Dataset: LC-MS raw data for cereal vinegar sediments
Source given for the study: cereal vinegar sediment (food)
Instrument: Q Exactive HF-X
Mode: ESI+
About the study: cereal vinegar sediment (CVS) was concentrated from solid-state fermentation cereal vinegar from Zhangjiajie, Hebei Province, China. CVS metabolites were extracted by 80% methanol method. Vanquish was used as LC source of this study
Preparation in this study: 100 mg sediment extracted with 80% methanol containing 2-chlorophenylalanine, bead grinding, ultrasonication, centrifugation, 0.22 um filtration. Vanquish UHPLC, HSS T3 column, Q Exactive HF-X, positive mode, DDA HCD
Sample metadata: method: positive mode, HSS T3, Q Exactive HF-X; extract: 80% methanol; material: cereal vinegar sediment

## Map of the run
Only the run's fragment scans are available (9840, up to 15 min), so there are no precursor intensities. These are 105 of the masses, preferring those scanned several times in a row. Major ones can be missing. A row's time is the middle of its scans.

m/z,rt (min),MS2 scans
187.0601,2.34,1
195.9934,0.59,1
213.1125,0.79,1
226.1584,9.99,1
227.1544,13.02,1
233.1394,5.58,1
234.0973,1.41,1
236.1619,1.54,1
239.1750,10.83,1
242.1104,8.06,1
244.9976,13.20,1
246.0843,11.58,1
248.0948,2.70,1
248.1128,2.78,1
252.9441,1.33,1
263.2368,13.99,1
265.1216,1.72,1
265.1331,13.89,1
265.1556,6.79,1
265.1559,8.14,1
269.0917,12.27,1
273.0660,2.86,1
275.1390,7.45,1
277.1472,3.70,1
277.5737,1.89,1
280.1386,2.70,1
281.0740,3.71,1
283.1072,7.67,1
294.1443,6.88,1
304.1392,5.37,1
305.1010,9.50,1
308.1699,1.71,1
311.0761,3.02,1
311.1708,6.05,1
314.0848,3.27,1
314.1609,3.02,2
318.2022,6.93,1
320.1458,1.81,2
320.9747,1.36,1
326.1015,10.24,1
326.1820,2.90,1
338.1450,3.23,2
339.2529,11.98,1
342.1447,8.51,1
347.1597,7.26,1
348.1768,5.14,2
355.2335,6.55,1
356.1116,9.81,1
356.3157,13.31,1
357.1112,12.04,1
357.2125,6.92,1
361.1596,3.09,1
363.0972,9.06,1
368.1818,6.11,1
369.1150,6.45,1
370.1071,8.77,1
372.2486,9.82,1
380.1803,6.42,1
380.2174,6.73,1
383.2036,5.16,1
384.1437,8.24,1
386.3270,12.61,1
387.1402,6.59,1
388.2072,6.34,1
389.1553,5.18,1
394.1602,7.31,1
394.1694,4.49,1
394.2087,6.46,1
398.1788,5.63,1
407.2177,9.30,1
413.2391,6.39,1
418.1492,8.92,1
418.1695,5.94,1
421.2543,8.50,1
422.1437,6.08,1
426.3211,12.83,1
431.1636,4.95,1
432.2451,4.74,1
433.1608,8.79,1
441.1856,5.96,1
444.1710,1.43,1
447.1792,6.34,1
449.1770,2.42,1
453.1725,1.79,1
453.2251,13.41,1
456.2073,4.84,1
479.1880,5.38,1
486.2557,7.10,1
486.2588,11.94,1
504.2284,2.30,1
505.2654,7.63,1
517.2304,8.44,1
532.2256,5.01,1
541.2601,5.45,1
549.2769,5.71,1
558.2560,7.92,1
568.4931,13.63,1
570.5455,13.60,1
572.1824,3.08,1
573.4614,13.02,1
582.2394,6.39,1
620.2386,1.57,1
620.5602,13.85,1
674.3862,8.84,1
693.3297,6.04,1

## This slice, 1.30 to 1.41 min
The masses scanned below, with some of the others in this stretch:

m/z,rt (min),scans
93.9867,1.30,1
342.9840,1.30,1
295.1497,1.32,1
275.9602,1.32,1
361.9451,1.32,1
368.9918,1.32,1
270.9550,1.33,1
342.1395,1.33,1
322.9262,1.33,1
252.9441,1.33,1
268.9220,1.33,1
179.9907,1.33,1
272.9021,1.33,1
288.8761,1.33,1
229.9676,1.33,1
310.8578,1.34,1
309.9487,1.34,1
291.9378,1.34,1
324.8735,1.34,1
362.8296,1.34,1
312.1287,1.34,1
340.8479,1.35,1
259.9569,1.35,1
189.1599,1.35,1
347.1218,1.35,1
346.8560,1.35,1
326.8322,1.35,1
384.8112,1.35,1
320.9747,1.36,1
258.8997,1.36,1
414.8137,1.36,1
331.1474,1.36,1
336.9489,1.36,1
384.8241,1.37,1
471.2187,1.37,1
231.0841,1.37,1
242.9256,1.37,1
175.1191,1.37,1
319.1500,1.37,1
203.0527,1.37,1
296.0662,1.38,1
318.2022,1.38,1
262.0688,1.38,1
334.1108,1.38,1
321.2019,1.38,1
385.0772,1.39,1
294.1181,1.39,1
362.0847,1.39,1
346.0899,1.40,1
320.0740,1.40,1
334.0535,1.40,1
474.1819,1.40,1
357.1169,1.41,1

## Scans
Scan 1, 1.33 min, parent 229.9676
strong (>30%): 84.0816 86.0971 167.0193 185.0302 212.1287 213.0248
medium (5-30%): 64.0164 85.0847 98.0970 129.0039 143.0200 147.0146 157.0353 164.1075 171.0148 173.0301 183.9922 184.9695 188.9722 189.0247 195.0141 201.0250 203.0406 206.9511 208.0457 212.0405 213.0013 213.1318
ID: No annotation.

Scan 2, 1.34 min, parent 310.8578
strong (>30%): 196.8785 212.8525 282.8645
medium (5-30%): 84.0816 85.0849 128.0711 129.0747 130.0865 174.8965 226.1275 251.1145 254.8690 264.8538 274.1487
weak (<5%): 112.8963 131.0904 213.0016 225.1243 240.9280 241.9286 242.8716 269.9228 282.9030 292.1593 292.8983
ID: Reads as inorganic or metal-containing ion. (p = 0.80)

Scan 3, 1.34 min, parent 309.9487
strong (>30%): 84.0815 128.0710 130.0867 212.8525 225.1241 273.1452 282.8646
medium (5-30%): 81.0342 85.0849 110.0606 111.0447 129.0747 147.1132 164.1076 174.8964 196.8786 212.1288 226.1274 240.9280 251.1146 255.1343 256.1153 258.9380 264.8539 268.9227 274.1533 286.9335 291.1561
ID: Fragments with one fitting formula: 84.0815 C5H10N+, 81.0342 C5H5O+.

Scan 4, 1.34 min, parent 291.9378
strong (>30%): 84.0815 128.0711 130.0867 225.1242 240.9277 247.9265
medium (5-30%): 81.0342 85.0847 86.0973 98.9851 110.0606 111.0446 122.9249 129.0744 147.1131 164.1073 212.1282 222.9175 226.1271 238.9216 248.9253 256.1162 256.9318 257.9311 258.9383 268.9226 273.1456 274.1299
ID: Fragments with one fitting formula: 86.0973 C5H12N+, 84.0815 C5H10N+, 81.0342 C5H5O+.

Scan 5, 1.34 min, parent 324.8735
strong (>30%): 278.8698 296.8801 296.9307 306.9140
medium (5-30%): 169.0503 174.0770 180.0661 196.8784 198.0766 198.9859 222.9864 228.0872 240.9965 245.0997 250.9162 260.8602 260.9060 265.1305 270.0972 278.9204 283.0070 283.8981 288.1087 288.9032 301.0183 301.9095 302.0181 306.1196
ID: Losses from the precursor: CO to 296.8801, CH2O2 to 278.8698.

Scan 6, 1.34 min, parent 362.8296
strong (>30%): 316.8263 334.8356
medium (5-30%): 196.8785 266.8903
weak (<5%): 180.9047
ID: Reads as inorganic or metal-containing ion. (p = 0.80)

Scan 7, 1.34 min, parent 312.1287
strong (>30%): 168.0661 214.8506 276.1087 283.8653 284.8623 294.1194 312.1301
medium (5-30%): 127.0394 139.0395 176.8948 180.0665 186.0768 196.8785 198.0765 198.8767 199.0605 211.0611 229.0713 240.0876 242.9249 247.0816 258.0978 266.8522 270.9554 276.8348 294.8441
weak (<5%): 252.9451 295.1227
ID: Likely formula C11H21NO9 ([M+H]+, ion C11H22NO9+). (p = 0.96).
Assigned peaks:
m/z 312.1301 precursor
m/z 294.1194 C11H20NO8+ loss of H2O
m/z 276.1087 C11H18NO7+ loss of 2 H2O
m/z 258.0978 C11H16NO6+ loss of 3 H2O
m/z 247.0816 C10H15O7+
m/z 240.0876 C11H14NO5+
m/z 229.0713 C10H13O6+
m/z 211.0611 C10H11O5+
m/z 199.0605 C9H11O5+
m/z 198.0765 C9H12NO4+
m/z 186.0768 C8H12NO4+
m/z 180.0665 C9H10NO3+
m/z 168.0661 C8H10NO3+
m/z 139.0395 C7H7O3+
m/z 127.0394 C6H7O3+

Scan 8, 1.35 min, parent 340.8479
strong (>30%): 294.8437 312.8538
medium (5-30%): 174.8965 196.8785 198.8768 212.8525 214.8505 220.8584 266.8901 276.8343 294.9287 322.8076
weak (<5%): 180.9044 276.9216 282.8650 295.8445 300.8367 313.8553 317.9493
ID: Reads as inorganic or metal-containing ion. (p = 0.80)

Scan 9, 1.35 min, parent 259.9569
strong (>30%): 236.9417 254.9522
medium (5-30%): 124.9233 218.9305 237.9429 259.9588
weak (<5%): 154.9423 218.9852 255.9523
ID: Reads as inorganic or metal-containing ion. (p = 0.80)

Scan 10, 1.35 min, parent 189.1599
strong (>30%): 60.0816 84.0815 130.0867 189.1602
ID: The ion is C9H21N2O2+. (p = 1.00). Likely class: Carboxylic acids and derivatives.
Assigned peaks:
m/z 189.1602 precursor
m/z 130.0867 C6H12NO2+ loss of C3H9N
m/z 84.0815 C5H10N+
m/z 60.0816 C3H10N+

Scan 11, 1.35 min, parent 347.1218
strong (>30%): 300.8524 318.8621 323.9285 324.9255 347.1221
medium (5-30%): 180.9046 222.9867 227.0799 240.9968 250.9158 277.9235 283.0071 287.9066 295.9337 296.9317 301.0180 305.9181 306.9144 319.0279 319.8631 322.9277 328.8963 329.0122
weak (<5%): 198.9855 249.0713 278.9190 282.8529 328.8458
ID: Ion formula probably C12H24KN2O7+. Another ion of the same compound would help confirm this. Some main peaks are unassigned, so the spectrum may be mixed.

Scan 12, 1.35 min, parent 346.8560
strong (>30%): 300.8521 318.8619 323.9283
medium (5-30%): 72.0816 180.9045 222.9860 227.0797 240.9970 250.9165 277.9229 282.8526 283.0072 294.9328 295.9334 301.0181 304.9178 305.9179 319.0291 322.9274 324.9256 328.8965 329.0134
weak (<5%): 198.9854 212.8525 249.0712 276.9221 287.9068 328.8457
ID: Reads as inorganic or metal-containing ion. (p = 0.80)

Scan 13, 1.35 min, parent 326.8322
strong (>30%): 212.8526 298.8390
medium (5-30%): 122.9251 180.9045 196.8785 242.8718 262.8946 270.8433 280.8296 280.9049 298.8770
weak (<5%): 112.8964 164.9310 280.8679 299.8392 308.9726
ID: Reads as inorganic or metal-containing ion. (p = 0.80)

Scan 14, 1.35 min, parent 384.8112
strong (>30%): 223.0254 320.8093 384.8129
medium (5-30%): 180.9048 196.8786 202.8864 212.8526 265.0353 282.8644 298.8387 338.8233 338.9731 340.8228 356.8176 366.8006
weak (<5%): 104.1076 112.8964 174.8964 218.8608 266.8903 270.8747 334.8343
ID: Reads as inorganic or metal-containing ion. (p = 0.80)

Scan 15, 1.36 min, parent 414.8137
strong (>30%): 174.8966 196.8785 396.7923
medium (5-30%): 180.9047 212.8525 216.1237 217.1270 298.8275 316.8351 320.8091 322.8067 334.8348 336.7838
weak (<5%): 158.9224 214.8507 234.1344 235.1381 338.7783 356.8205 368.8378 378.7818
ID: Reads as inorganic or metal-containing ion. (p = 0.80)

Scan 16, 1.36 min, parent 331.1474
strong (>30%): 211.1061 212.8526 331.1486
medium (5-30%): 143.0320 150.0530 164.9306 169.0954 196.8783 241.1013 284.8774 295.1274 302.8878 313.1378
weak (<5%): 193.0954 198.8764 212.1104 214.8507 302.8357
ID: Likely formula C12H24N2O7 ([M+Na]+, ion C12H24N2NaO7+). (p = 1.00).
Assigned peaks:
m/z 331.1486 precursor
m/z 313.1378 C12H22N2NaO6+ loss of H2O
m/z 211.1061 C8H16N2NaO3+
m/z 169.0954 C6H14N2NaO2+
m/z 150.0530 C6H9NNaO2+
m/z 143.0320 C4H8NaO4+

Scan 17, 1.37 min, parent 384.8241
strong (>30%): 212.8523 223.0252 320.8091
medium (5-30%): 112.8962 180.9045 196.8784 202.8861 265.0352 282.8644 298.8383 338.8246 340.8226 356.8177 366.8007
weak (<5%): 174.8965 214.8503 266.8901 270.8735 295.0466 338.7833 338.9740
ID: Reads as inorganic or metal-containing ion. (p = 0.80)

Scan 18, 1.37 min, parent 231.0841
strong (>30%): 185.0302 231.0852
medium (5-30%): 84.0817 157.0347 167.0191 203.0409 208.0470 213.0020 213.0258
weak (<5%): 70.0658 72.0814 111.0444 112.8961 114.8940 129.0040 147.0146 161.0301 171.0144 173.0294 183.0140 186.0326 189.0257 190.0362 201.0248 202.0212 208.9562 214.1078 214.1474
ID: Fragments with one fitting formula: 72.0814 C4H10N+, 70.0658 C4H8N+.

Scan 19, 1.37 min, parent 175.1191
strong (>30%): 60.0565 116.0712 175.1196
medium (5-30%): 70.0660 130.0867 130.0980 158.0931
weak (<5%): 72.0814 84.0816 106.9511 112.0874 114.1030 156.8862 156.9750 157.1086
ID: C6H14N4O2, seen as [M+H]+. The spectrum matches Arginine, N=C(N)NCCCC(N)C(=O)O (MSI level 2). Class: Carboxylic acids and derivatives.
Assigned peaks:
m/z 175.1196 precursor
m/z 158.0931 C6H12N3O2+ loss of NH3
m/z 157.1086 C6H13N4O+ loss of H2O
m/z 130.0980 C5H12N3O+ loss of CH3NO
m/z 116.0712 C5H10NO2+ loss of CH5N3
m/z 114.1030 C5H12N3+ loss of CH3NO2
m/z 112.0874 C5H10N3+ loss of CH5NO2
m/z 72.0814 C4H10N+
m/z 70.0660 C4H8N+

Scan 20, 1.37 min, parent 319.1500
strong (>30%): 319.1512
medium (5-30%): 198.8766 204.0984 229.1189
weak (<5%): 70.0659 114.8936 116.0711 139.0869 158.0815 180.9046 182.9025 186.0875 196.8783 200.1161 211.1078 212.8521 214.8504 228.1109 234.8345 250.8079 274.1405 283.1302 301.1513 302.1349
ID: Fragments with one fitting formula: 116.0711 C5H10NO2+, 70.0659 C4H8N+.

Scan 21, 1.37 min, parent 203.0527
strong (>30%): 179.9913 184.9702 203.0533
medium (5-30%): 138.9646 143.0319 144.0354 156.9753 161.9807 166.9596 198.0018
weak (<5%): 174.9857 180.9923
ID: Ion formula probably C6H12NaO6+. Some main peaks are unassigned, so the spectrum may be mixed.

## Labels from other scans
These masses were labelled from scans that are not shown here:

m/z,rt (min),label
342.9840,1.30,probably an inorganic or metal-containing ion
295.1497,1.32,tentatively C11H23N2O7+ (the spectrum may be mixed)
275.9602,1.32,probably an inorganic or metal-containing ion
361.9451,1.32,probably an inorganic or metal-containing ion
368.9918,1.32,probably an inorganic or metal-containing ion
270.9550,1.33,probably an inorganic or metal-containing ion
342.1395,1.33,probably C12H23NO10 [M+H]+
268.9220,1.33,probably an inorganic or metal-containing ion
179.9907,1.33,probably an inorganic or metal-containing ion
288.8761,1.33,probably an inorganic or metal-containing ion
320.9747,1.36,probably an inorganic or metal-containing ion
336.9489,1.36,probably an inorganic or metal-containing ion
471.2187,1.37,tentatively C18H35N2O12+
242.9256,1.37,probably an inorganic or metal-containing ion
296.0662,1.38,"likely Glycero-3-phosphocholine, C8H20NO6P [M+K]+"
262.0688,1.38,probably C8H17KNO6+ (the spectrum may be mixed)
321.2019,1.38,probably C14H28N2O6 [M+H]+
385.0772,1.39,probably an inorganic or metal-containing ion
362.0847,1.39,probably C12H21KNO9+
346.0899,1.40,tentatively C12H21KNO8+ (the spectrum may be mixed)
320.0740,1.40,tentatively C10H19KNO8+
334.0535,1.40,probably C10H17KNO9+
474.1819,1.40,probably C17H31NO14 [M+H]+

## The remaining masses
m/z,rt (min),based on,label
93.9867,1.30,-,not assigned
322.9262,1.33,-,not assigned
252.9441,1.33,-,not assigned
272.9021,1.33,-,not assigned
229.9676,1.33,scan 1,not assigned
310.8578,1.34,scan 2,probably an inorganic or metal-containing ion
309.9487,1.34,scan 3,not assigned
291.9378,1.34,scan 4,not assigned
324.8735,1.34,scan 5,not assigned
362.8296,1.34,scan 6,probably an inorganic or metal-containing ion
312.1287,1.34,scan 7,probably C11H21NO9 [M+H]+
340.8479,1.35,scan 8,probably an inorganic or metal-containing ion
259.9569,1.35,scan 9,probably an inorganic or metal-containing ion
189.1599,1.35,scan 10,C9H21N2O2+
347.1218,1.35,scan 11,tentatively C12H24KN2O7+ (the spectrum may be mixed)
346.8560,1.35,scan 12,probably an inorganic or metal-containing ion
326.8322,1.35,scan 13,probably an inorganic or metal-containing ion
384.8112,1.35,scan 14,probably an inorganic or metal-containing ion
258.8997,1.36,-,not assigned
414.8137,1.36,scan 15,probably an inorganic or metal-containing ion
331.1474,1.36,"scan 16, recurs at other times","probably C12H24N2O7 [M+Na]+ (perhaps background, or a peak's tail)"
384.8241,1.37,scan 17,probably an inorganic or metal-containing ion
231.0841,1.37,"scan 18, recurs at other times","not assigned (perhaps background, or a peak's tail)"
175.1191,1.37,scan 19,"putatively Arginine, C6H14N4O2 [M+H]+"
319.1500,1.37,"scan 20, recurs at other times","not assigned (perhaps background, or a peak's tail)"
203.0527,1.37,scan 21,tentatively C6H12NaO6+ (the spectrum may be mixed)
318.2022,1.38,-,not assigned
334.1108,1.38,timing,probably [M+Na]+ of the molecule that gives 312.1287 (C11H21NO9)
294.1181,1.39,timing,probably [M+H-H2O]+ of the molecule that gives 312.1287 (C11H21NO9)
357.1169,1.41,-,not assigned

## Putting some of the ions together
- At 1.34 min, 3 masses probably come from one molecule, C11H21NO9: 312.1287 [M+H]+, 334.1108 [M+Na]+ and 294.1181 [M+H-H2O]+.